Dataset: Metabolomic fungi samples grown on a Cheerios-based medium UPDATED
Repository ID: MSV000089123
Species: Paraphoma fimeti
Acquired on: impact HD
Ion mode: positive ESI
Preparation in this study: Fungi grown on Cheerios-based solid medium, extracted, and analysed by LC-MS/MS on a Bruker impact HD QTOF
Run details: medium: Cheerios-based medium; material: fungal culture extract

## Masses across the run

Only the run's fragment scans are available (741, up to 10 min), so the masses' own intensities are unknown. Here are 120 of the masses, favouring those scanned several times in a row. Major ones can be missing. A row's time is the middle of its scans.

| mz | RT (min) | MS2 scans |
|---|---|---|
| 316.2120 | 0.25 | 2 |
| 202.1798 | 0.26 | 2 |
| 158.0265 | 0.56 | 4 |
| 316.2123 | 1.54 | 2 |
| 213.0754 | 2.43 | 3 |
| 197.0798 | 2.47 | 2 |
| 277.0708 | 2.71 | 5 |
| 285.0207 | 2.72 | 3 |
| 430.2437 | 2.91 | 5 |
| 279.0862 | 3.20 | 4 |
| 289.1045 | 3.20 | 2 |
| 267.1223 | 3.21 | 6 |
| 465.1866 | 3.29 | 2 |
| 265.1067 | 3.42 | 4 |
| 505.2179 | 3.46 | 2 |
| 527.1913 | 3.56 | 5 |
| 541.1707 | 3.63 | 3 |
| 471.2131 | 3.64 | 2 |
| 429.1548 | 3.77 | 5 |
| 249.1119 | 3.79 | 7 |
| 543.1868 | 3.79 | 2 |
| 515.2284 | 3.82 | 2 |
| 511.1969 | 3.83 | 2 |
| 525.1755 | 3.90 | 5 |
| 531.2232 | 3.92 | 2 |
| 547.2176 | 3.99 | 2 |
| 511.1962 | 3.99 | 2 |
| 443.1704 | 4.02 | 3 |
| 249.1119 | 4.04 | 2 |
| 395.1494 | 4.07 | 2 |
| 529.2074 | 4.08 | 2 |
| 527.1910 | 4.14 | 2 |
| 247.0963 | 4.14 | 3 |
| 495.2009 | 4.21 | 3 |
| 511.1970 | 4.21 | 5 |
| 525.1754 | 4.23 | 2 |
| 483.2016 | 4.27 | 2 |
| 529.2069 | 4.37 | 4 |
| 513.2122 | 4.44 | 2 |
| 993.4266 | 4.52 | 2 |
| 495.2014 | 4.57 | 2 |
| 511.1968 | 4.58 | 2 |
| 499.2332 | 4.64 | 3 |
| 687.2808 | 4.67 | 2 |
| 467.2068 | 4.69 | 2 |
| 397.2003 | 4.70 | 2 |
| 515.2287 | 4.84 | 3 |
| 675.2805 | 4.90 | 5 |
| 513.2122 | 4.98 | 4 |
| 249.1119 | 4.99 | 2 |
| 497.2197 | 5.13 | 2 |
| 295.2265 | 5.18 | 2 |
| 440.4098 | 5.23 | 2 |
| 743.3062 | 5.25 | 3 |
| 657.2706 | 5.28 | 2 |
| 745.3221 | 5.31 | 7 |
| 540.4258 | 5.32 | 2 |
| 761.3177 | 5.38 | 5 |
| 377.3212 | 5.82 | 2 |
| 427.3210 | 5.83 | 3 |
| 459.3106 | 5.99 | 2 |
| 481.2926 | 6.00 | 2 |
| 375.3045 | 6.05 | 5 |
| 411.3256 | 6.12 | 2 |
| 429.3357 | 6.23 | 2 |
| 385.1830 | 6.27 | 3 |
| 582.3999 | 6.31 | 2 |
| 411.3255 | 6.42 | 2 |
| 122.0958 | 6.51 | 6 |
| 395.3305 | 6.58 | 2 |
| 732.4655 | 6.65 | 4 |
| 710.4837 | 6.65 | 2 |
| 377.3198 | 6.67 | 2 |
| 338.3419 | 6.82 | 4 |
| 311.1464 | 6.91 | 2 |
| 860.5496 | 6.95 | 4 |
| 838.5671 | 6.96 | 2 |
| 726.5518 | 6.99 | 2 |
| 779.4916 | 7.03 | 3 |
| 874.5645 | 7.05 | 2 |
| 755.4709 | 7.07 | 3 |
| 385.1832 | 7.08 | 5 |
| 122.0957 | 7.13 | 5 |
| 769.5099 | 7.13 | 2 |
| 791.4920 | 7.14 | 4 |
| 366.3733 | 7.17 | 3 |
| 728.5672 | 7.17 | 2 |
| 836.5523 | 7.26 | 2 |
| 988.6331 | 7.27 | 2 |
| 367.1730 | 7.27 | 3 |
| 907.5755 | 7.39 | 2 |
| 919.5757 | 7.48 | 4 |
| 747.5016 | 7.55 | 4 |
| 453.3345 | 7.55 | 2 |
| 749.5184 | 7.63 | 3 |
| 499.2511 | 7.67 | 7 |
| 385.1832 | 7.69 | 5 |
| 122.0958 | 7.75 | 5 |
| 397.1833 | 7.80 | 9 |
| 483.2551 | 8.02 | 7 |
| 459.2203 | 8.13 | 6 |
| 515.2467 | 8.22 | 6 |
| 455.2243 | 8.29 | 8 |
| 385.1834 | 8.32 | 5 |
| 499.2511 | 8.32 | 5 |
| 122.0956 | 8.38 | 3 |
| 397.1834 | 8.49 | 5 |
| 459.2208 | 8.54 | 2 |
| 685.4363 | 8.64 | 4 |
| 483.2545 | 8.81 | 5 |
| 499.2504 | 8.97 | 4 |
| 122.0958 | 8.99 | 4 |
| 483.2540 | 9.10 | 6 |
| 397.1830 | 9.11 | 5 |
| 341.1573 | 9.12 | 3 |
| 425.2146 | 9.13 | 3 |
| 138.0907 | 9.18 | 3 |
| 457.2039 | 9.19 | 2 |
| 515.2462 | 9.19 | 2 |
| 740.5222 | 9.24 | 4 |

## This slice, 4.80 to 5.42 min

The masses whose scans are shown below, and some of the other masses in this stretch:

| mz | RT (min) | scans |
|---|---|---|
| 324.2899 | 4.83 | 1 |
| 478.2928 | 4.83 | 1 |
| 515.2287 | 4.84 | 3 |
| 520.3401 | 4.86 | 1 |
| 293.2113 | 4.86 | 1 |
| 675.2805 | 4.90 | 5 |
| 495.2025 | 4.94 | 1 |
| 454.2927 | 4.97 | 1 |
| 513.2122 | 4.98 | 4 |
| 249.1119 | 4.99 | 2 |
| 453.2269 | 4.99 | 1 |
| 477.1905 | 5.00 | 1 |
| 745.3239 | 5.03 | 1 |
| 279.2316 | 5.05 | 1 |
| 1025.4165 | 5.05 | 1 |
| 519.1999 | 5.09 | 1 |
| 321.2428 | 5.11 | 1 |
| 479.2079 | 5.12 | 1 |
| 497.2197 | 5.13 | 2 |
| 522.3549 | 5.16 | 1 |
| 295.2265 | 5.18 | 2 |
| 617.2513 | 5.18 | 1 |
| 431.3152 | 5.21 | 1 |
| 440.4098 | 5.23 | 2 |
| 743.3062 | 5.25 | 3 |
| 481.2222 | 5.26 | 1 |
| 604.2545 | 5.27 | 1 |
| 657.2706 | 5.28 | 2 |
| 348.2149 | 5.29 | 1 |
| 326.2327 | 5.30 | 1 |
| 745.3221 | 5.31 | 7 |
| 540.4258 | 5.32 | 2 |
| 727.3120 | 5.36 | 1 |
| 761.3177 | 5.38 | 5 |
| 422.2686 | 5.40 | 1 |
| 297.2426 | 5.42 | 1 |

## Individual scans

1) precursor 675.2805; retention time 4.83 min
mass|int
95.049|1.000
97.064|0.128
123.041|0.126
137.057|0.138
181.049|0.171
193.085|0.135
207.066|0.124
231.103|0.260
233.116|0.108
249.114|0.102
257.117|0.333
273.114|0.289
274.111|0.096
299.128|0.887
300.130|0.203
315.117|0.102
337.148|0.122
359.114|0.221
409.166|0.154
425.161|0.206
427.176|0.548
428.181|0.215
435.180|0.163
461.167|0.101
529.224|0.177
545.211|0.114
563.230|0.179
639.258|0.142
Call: C38H43O11+; most likely C38H42O11 as [M+H]+. No structure assigned. Confidence 0.73.
Peak formulas, by exact mass:
- 639.258 C38H39O9+ loss of 2 H2O
- 563.230 C32H35O9+
- 545.211 C32H33O8+
- 529.224 C32H33O7+
- 435.180 C26H27O6+
- 427.176 C24H27O7+
- 425.161 C24H25O7+
- 359.114 C19H19O7+
- 337.148 C14H25O9+
- 315.117 C25H15+
- 299.128 C18H19O4+
- 257.117 C16H17O3+
- 233.116 C14H17O3+
- 207.066 C11H11O4+
- 193.085 C11H13O3+
- 181.049 C9H9O4+
- 97.064 C6H9O+
- 95.049 C6H7O+

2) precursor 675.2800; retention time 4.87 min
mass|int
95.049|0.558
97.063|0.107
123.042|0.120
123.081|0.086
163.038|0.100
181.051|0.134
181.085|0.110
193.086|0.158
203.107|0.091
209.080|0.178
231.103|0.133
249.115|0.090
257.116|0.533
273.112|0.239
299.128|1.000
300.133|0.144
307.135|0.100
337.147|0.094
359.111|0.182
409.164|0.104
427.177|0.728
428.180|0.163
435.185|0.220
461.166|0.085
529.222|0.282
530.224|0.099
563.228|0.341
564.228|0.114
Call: C38H43O11+; most likely C38H42O11 as [M+H]+. No structure assigned. Confidence 0.74.
Peak formulas, by exact mass:
- 563.228 C32H35O9+
- 529.222 C32H33O7+
- 435.185 C19H31O11+
- 409.164 C24H25O6+
- 359.111 C19H19O7+
- 337.147 C14H25O9+
- 299.128 C18H19O4+
- 273.112 C16H17O4+
- 257.116 C16H17O3+
- 209.080 C11H13O4+
- 203.107 C13H15O2+
- 193.086 C11H13O3+
- 181.085 C10H13O3+
- 163.038 C9H7O3+
- 97.063 C6H9O+
- 95.049 C6H7O+

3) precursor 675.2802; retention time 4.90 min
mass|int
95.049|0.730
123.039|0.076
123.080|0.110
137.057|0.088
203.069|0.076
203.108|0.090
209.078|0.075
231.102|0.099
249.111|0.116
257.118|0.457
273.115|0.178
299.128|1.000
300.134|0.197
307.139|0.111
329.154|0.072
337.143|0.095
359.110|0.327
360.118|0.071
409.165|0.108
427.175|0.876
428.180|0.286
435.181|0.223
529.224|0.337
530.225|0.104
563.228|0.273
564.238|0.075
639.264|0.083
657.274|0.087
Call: C38H43O11+; most likely C38H42O11 as [M+H]+. No structure assigned. Confidence 0.74.
Peak formulas, by exact mass:
- 563.228 C32H35O9+
- 435.181 C26H27O6+
- 427.175 C24H27O7+
- 409.165 C24H25O6+
- 359.110 C19H19O7+
- 337.143 C21H21O4+
- 329.154 C23H21O2+
- 307.139 C13H23O8+
- 300.134 C18H20O4+•
- 299.128 C18H19O4+
- 257.118 C16H17O3+
- 249.111 C14H17O4+
- 231.102 C14H15O3+
- 203.069 C12H11O3+
- 95.049 C6H7O+

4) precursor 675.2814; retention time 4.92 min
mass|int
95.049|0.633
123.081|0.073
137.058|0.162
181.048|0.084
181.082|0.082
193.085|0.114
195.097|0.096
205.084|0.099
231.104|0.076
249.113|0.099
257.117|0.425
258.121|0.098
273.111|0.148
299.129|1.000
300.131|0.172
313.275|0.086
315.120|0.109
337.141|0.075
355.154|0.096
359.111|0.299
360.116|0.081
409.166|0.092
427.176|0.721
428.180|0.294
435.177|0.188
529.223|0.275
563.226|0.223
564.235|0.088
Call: C38H43O11+; most likely C38H42O11 as [M+H]+. No structure assigned. Confidence 0.74.
Peak formulas, by exact mass:
- 563.226 C32H35O9+
- 529.223 C32H33O7+
- 435.177 C26H27O6+
- 427.176 C24H27O7+
- 359.111 C19H19O7+
- 355.154 C21H23O5+
- 337.141 C21H21O4+
- 315.120 C18H19O5+
- 299.129 C18H19O4+
- 273.111 C16H17O4+
- 257.117 C16H17O3+
- 205.084 C12H13O3+
- 193.085 C11H13O3+
- 181.048 C9H9O4+
- 95.049 C6H7O+

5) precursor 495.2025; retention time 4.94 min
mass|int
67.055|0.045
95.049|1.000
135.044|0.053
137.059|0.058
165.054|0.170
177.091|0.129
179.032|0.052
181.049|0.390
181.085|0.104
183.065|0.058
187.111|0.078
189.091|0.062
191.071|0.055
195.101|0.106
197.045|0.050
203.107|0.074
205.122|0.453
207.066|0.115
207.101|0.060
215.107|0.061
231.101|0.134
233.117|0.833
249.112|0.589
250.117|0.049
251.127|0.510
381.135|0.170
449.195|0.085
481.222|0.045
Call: Composition C28H31O8+; not identified further. This ion alone may not settle the call. Confidence 0.91.
Peak formulas, by exact mass:
- 449.195 C27H29O6+ loss of CH2O2
- 381.135 C22H21O6+
- 251.127 C14H19O4+
- 249.112 C14H17O4+
- 233.117 C14H17O3+
- 231.101 C14H15O3+
- 215.107 C14H15O2+
- 207.101 C12H15O3+
- 207.066 C11H11O4+
- 205.122 C13H17O2+
- 203.107 C13H15O2+
- 197.045 C9H9O5+
- 195.101 C11H15O3+
- 191.071 C11H11O3+
- 189.091 C12H13O2+
- 187.111 C13H15O+
- 183.065 C9H11O4+
- 181.085 C10H13O3+
- 181.049 C9H9O4+
- 179.032 C9H7O4+
- 177.091 C11H13O2+
- 165.054 C9H9O3+
- 135.044 C8H7O2+
- 95.049 C6H7O+
- 67.055 C5H7+

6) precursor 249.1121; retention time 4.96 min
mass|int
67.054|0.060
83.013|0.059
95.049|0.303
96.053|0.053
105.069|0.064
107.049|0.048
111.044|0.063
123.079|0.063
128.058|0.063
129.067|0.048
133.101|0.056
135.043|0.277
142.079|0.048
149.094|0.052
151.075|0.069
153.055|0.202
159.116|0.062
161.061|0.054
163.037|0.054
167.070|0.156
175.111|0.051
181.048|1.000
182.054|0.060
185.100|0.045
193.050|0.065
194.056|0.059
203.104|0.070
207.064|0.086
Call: Composition C14H17O4+; not identified further. May be an in-source fragment. Confidence 1.00.
Peak formulas, by exact mass:
- 207.064 C11H11O4+ loss of C3H6
- 193.050 C10H9O4+ loss of C4H8
- 181.048 C9H9O4+ loss of C5H8
- 175.111 C12H15O+ loss of C2H2O3
- 167.070 C9H11O3+ loss of C5H6O
- 159.116 C12H15+ loss of C2H2O4
- 153.055 C8H9O3+ loss of C6H8O
- 151.075 C9H11O2+ loss of C5H6O2
- 135.043 C8H7O2+
- 133.101 C10H13+
- 111.044 C6H7O2+
- 107.049 C7H7O+
- 105.069 C8H9+
- 95.049 C6H7O+
- 83.013 C4H3O2+
- 67.054 C5H7+

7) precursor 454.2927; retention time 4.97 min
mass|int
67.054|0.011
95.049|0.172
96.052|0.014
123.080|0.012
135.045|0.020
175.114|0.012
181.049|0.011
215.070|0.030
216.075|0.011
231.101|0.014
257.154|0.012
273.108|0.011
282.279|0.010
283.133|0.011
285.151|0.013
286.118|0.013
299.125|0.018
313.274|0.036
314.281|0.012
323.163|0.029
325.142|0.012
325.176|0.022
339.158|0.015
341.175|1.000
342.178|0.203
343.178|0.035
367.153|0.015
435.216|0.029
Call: Composition C21H45NO7P+; not identified further. A better scan would help confirm this.

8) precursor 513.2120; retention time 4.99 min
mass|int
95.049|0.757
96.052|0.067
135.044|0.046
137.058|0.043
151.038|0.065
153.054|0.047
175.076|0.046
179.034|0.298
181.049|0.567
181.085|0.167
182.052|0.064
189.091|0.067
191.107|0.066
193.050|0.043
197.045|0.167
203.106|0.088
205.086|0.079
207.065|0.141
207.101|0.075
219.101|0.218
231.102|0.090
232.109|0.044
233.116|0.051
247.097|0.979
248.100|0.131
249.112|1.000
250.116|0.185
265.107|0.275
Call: Composition C28H33O9+; not identified further. Confidence 0.99.
Ranked candidates for C28H32O9 [M+H]+:
- Bisvertinolone, CC=CC=CC(=O)C1=C(O)C2(C)C3C(C(=O)C=CC=CC)=C(O)C(C)=C(O)C3(C)OC2(O)C(C)(O)C1=O: 29%
- not listed: 71%
Peak formulas, by exact mass:
- 265.107 C14H17O5+
- 249.112 C14H17O4+
- 247.097 C14H15O4+
- 233.116 C14H17O3+
- 231.102 C14H15O3+
- 219.101 C13H15O3+
- 207.101 C12H15O3+
- 207.065 C11H11O4+
- 205.086 C12H13O3+
- 203.106 C13H15O2+
- 197.045 C9H9O5+
- 193.050 C10H9O4+
- 191.107 C12H15O2+
- 189.091 C12H13O2+
- 181.085 C10H13O3+
- 181.049 C9H9O4+
- 179.034 C9H7O4+
- 175.076 C11H11O2+
- 153.054 C8H9O3+
- 151.038 C8H7O3+
- 135.044 C8H7O2+
- 95.049 C6H7O+

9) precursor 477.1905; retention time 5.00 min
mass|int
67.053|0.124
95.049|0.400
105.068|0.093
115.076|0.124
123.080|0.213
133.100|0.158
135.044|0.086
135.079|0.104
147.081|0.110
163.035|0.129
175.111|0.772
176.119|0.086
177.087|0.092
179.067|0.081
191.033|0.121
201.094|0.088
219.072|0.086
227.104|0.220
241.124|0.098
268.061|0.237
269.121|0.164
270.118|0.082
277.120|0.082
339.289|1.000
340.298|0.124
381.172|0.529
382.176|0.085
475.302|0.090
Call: By mass alone: 133.100 C10H13+, 115.076 C6H11O2+.

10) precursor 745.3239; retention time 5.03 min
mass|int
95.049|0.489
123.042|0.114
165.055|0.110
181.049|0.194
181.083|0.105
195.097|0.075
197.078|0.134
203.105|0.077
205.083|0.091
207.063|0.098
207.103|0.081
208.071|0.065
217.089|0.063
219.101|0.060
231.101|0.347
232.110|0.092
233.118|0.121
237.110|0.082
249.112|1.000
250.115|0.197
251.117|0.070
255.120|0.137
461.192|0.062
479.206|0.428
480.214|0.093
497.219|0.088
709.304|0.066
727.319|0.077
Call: C42H49O12+; most likely C42H48O12 as [M+H]+. No structure assigned. Confidence 0.89.
Peak formulas, by exact mass:
- 709.304 C42H45O10+ loss of 2 H2O
- 497.219 C28H33O8+
- 479.206 C28H31O7+
- 461.192 C28H29O6+
- 255.120 C13H19O5+
- 249.112 C14H17O4+
- 237.110 C13H17O4+
- 233.118 C14H17O3+
- 231.101 C14H15O3+
- 219.101 C13H15O3+
- 207.063 C11H11O4+
- 203.105 C13H15O2+
- 181.049 C9H9O4+
- 165.055 C9H9O3+
- 95.049 C6H7O+

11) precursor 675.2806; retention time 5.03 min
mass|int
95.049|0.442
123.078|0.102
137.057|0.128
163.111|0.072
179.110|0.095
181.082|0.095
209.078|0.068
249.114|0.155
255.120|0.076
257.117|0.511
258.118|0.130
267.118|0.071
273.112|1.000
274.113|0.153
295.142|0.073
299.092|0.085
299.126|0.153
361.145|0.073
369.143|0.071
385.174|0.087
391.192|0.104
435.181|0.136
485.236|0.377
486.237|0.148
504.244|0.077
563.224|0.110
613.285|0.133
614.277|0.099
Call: Ion formula probably C38H43O11+. Confidence 0.74.
Peak formulas, by exact mass:
- 563.224 C32H35O9+
- 435.181 C26H27O6+
- 391.192 C18H31O9+
- 361.145 C16H25O9+
- 299.126 C18H19O4+
- 299.092 C17H15O5+
- 273.112 C16H17O4+
- 257.117 C16H17O3+
- 163.111 C11H15O+
- 95.049 C6H7O+

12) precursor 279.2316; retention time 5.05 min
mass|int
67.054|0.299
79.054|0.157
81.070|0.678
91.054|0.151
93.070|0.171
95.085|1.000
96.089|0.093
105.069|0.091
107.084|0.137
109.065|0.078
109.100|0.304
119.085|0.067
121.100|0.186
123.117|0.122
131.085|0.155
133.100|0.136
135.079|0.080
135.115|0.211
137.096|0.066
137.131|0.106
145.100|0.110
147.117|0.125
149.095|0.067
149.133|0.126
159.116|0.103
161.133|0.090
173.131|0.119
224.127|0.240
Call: [M+H]+ of C18H30O2. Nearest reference: FA 18:3; the fit is partial. Belongs to fatty acid.
Peak formulas, by exact mass:
- 161.133 C12H17+
- 149.133 C11H17+
- 149.095 C10H13O+
- 147.117 C11H15+
- 145.100 C11H13+
- 137.131 C10H17+
- 137.096 C9H13O+
- 135.115 C10H15+
- 133.100 C10H13+
- 131.085 C10H11+
- 123.117 C9H15+
- 121.100 C9H13+
- 119.085 C9H11+
- 109.100 C8H13+
- 109.065 C7H9O+
- 107.084 C8H11+
- 105.069 C8H9+
- 95.085 C7H11+
- 93.070 C7H9+
- 91.054 C7H7+
- 81.070 C6H9+
- 79.054 C6H7+
- 67.054 C5H7+

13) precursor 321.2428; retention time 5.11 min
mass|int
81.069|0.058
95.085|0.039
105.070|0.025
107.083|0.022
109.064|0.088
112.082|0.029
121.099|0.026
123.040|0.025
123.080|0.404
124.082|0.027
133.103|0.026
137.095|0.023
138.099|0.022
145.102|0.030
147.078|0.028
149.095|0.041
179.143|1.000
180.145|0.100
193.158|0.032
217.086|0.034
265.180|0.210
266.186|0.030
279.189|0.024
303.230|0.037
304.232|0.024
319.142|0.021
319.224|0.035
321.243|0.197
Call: Composition C20H33O3+; not identified further. Confidence 1.00.
Peak formulas, by exact mass:
- 321.243 precursor
- 265.180 C16H25O3+ loss of C4H8
- 179.143 C12H19O+
- 149.095 C10H13O+
- 109.064 C7H9O+
- 81.069 C6H9+

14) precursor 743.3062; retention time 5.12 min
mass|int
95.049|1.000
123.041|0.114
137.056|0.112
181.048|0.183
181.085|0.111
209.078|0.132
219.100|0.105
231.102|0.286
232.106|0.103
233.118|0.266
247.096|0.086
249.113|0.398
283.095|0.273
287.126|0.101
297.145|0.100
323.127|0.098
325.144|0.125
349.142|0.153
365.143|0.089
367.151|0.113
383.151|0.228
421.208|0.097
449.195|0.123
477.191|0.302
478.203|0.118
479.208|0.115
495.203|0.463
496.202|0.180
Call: Ion formula probably C42H47O12+. Confidence 0.56.
Peak formulas, by exact mass:
- 495.203 C28H31O8+
- 478.203 C21H34O12+•
- 477.191 C28H29O7+
- 449.195 C27H29O6+
- 421.208 C19H33O10+
- 383.151 C15H27O11+
- 367.151 C22H23O5+
- 365.143 C15H25O10+
- 349.142 C22H21O4+
- 325.144 C20H21O4+
- 323.127 C20H19O4+
- 287.126 C17H19O4+
- 283.095 C17H15O4+
- 249.113 C14H17O4+
- 247.096 C14H15O4+
- 233.118 C14H17O3+
- 231.102 C14H15O3+
- 219.100 C13H15O3+
- 181.085 C10H13O3+
- 181.048 C9H9O4+
- 95.049 C6H7O+

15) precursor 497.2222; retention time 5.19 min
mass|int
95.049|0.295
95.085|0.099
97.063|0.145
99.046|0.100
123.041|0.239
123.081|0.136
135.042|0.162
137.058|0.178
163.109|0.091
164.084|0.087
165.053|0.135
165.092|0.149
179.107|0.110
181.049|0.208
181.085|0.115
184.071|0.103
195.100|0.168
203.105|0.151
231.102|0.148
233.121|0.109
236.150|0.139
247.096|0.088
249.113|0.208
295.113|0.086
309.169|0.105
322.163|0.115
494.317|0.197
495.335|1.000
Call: By mass alone: 95.085 C7H11+.

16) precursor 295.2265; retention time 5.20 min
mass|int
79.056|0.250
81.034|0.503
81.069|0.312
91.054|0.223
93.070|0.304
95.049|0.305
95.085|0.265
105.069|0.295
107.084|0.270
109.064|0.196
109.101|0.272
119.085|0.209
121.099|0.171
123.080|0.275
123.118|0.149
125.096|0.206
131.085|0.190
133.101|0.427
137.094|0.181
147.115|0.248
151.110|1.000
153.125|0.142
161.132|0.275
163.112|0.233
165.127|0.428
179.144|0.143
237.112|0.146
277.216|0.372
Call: Composition C18H31O3+; not identified further. Confidence 1.00. Class: Fatty Acyls.
Peak formulas, by exact mass:
- 277.216 C18H29O2+ loss of H2O
- 179.144 C12H19O+
- 165.127 C11H17O+
- 163.112 C11H15O+
- 161.132 C12H17+
- 133.101 C10H13+
- 131.085 C10H11+
- 125.096 C8H13O+
- 119.085 C9H11+
- 109.101 C8H13+
- 109.064 C7H9O+
- 107.084 C8H11+
- 105.069 C8H9+
- 95.085 C7H11+
- 95.049 C6H7O+
- 93.070 C7H9+
- 91.054 C7H7+
- 81.069 C6H9+
- 81.034 C5H5O+

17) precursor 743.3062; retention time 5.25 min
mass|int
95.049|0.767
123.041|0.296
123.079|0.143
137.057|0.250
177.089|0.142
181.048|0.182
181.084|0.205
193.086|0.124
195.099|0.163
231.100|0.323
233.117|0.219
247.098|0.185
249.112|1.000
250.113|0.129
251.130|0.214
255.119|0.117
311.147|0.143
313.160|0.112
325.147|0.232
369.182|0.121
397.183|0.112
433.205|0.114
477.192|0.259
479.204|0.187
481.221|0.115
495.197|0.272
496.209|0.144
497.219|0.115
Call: Ion formula probably C42H47O12+. This ion alone may not settle the call. Confidence 0.88.
Peak formulas, by exact mass:
- 497.219 C28H33O8+
- 496.209 C28H32O8+•
- 495.197 C28H31O8+
- 481.221 C28H33O7+
- 479.204 C28H31O7+
- 433.205 C20H33O10+
- 397.183 C20H29O8+
- 369.182 C26H25O2+
- 325.147 C13H25O9+
- 311.147 C16H23O6+
- 249.112 C14H17O4+
- 233.117 C14H17O3+
- 231.100 C14H15O3+
- 195.099 C11H15O3+
- 193.086 C11H13O3+
- 181.084 C10H13O3+
- 181.048 C9H9O4+
- 177.089 C11H13O2+
- 95.049 C6H7O+

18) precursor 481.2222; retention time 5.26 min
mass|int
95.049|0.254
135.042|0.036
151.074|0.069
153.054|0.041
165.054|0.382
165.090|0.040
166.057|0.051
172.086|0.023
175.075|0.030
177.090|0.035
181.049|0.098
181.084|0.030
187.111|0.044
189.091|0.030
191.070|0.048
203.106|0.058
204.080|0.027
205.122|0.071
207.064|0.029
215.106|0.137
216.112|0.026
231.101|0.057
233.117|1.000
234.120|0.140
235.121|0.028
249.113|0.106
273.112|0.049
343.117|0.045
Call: Composition C28H33O7+; not identified further. Confidence 1.00.
Ranked candidates for C28H32O7 [M+H]+:
- CC=CC=CC(=O)C12C(=O)C(C)=C(O)C(C)(O)C1C1C(=C(O)C=CC=CC)C(=O)C2(C)C(=O)C1C (in silico): 8%
- CC=CC=CC(=O)C12C(=O)C(C)=CC(C)(O)C1C1C(=C(O)C=CC=CC)C(=O)C2(C)C(=O)C1(C)O: 6%
- not listed: 86%
Peak formulas, by exact mass:
- 343.117 C19H19O6+
- 273.112 C16H17O4+
- 249.113 C14H17O4+
- 233.117 C14H17O3+
- 231.101 C14H15O3+
- 215.106 C14H15O2+
- 205.122 C13H17O2+
- 203.106 C13H15O2+
- 191.070 C11H11O3+
- 187.111 C13H15O+
- 181.049 C9H9O4+
- 165.090 C10H13O2+
- 165.054 C9H9O3+
- 153.054 C8H9O3+
- 151.074 C9H11O2+
- 95.049 C6H7O+

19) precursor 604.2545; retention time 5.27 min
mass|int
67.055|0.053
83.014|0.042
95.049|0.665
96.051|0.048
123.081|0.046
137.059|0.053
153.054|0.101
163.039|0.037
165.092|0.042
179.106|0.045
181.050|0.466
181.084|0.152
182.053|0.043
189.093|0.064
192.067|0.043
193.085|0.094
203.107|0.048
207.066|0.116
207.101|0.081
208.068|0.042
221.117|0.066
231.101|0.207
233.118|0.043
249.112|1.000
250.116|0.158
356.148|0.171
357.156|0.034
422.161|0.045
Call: Tentative formulas, best first: C29H43NNaO9S+, score 0.11. By mass alone: 67.055 C5H7+.

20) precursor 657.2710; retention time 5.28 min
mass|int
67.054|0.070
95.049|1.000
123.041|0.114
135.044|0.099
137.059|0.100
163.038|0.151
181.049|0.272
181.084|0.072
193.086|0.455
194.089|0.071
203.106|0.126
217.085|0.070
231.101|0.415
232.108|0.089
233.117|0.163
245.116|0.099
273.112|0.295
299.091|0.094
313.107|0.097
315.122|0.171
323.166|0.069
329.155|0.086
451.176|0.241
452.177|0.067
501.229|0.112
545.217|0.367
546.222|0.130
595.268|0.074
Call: Tentative formulas, best first: C38H41O10+, score 0.17. By mass alone: 67.054 C5H7+.

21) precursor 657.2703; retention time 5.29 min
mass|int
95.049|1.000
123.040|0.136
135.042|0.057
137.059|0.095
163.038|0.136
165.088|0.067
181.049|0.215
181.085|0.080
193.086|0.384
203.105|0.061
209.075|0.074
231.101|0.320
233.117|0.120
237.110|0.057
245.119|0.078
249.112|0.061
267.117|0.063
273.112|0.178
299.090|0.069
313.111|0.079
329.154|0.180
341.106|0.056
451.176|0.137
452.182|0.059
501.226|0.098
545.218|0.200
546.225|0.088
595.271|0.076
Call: Tentative formulas, best first: C26H45N2O17+, score 0.10.

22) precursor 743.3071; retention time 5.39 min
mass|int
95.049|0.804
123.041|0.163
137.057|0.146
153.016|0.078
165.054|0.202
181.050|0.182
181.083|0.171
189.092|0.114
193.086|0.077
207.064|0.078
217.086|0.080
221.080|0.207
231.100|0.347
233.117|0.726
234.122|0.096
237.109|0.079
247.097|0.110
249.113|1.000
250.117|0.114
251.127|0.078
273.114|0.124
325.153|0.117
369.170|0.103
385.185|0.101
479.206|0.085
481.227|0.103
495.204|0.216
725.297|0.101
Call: Ion formula probably C42H47O12+. This ion alone may not settle the call. Confidence 0.85.
Peak formulas, by exact mass:
- 725.297 C42H45O11+ loss of H2O
- 479.206 C28H31O7+
- 385.185 C19H29O8+
- 369.170 C22H25O5+
- 251.127 C14H19O4+
- 249.113 C14H17O4+
- 247.097 C14H15O4+
- 233.117 C14H17O3+
- 231.100 C14H15O3+
- 221.080 C12H13O4+
- 217.086 C13H13O3+
- 207.064 C11H11O4+
- 193.086 C11H13O3+
- 165.054 C9H9O3+
- 95.049 C6H7O+

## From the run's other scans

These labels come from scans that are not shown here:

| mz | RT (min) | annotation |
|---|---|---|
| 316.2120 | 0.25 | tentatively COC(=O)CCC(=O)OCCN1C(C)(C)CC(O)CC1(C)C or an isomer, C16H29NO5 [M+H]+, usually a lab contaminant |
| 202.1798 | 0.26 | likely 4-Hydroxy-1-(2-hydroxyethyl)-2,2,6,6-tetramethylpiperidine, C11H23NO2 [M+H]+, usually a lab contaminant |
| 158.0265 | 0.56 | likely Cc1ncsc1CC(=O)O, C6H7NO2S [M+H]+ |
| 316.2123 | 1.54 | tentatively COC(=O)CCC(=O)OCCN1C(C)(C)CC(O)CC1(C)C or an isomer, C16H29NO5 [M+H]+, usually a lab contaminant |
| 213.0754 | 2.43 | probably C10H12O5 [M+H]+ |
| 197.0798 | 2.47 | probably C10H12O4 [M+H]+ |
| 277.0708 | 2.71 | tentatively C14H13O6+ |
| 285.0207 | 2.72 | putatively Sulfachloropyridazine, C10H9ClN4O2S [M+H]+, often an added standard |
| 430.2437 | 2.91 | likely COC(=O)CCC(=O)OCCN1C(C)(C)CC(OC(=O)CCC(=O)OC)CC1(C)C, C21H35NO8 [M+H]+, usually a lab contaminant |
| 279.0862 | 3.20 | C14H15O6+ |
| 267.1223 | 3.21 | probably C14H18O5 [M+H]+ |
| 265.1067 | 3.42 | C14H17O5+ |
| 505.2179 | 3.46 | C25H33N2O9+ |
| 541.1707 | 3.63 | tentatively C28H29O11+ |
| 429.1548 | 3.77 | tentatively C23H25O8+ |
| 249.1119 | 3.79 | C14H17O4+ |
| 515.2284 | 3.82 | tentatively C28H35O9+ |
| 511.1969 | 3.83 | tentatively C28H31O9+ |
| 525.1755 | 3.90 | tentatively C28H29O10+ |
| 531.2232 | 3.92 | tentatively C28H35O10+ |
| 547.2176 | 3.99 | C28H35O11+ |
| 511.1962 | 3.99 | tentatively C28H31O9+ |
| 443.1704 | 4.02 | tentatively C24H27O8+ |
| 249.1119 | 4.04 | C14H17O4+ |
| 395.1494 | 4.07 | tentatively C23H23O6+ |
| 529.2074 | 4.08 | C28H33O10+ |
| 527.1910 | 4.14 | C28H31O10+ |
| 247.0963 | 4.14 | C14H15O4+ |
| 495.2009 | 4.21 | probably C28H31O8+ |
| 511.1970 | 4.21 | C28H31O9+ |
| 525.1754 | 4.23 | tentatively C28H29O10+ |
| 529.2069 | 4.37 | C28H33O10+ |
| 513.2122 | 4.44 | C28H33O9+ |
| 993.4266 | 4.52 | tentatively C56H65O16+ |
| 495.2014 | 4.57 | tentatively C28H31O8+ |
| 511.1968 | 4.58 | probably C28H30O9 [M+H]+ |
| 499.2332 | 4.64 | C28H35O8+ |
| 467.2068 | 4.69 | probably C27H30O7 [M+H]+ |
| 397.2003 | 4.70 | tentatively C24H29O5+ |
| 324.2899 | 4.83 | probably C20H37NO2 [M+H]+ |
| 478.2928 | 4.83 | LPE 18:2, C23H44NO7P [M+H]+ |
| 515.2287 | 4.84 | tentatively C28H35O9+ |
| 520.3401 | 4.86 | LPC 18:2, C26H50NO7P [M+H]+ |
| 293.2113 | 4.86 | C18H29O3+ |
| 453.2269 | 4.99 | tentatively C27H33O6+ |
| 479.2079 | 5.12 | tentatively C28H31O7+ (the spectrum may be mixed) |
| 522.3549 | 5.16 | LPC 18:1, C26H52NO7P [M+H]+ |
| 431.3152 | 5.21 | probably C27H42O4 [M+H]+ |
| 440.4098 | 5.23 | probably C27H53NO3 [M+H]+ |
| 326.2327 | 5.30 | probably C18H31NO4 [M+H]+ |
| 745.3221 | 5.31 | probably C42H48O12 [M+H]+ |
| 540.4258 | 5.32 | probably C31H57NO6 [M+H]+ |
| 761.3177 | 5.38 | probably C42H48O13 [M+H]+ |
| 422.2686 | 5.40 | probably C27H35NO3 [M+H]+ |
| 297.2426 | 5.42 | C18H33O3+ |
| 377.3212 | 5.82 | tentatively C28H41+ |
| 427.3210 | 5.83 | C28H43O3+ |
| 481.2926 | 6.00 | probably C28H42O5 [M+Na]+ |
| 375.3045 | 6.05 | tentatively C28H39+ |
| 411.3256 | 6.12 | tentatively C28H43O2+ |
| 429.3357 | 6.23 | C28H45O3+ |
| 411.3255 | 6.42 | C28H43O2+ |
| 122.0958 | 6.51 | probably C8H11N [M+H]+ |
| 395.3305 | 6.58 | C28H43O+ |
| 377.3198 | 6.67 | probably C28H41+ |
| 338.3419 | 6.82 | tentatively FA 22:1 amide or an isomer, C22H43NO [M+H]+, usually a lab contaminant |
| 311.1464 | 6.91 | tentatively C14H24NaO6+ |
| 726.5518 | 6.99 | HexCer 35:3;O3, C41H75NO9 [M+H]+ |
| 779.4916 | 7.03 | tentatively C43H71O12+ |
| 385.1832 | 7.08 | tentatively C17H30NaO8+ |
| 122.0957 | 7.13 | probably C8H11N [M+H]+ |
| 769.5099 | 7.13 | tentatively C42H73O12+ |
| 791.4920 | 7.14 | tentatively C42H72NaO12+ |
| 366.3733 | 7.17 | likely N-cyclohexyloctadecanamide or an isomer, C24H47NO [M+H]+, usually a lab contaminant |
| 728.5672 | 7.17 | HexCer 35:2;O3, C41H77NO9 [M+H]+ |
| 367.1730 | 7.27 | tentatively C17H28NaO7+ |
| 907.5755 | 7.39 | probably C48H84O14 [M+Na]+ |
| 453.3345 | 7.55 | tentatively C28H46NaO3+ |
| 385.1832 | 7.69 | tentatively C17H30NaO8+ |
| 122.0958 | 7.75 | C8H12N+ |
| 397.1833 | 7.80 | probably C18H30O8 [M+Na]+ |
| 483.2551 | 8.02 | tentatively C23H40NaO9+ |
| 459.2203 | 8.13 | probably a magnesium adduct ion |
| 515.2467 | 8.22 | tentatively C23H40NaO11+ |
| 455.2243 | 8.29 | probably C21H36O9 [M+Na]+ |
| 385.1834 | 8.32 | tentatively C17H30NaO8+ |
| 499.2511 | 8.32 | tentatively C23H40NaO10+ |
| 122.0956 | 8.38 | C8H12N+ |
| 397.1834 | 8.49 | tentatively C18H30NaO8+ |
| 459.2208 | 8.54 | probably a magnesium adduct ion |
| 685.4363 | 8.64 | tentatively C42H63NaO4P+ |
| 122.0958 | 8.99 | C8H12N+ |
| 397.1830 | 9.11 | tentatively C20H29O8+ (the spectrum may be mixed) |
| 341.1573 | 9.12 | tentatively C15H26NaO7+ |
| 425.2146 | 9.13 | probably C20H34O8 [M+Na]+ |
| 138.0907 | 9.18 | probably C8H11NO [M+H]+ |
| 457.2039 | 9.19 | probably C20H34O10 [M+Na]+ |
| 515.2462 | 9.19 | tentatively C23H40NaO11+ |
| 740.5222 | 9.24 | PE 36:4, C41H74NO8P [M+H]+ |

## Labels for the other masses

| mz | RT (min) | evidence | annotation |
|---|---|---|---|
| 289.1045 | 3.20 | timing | probably [M+Na]+ of the molecule that gives 267.1223 (C14H18O5) |
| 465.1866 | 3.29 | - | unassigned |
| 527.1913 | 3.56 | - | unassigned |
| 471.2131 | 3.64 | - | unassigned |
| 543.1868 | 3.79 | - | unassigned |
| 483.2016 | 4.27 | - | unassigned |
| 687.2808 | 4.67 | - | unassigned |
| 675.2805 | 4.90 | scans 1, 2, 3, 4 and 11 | probably C38H42O11 [M+H]+ |
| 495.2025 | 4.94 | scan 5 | probably C28H31O8+ |
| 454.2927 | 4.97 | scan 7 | probably C21H45NO7P+ |
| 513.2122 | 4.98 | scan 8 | C28H33O9+ |
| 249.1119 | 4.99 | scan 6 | C14H17O4+ |
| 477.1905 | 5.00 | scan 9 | unassigned |
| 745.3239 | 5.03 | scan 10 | probably C42H48O12 [M+H]+ |
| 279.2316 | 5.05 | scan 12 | tentatively FA 18:3 or an isomer, C18H30O2 [M+H]+ |
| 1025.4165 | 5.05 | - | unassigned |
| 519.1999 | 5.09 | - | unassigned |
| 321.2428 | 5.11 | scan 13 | C20H33O3+ |
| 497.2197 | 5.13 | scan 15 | unassigned |
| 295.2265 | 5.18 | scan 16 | C18H31O3+ |
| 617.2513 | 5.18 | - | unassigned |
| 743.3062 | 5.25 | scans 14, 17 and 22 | tentatively C42H47O12+ |
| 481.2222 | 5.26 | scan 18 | C28H33O7+ |
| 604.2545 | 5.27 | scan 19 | unassigned |
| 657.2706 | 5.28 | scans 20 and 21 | unassigned |
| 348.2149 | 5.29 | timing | probably [M+Na]+ of the molecule that gives 326.2327 (C18H31NO4) |
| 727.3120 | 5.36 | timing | probably [M+H-H2O]+ of the molecule that gives 745.3221 (C42H48O12) |
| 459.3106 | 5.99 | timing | probably [M+H]+ of the molecule that gives 481.2926 (C28H42O5) |
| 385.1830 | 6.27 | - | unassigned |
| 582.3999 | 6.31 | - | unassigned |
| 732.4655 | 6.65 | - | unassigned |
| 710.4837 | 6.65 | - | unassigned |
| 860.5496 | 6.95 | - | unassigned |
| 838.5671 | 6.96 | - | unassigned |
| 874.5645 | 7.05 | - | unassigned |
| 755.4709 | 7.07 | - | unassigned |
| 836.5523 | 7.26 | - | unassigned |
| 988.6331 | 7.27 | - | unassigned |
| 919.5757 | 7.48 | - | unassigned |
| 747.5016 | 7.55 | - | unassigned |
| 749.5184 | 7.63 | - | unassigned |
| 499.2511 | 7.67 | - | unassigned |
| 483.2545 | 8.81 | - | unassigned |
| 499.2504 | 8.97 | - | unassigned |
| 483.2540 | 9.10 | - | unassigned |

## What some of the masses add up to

- At 3.21 min, 2 masses probably come from one molecule, C14H18O5: 267.1223 [M+H]+ and 289.1045 [M+Na]+.
- At 5.30 min, 2 masses probably come from one molecule, C18H31NO4: 326.2327 [M+H]+ and 348.2149 [M+Na]+.
- At 5.31 min, 2 masses probably come from one molecule, C42H48O12: 745.3221 [M+H]+ and 727.3120 [M+H-H2O]+.
- At 6.00 min, 2 masses probably come from one molecule, C28H42O5: 481.2926 [M+Na]+ and 459.3106 [M+H]+.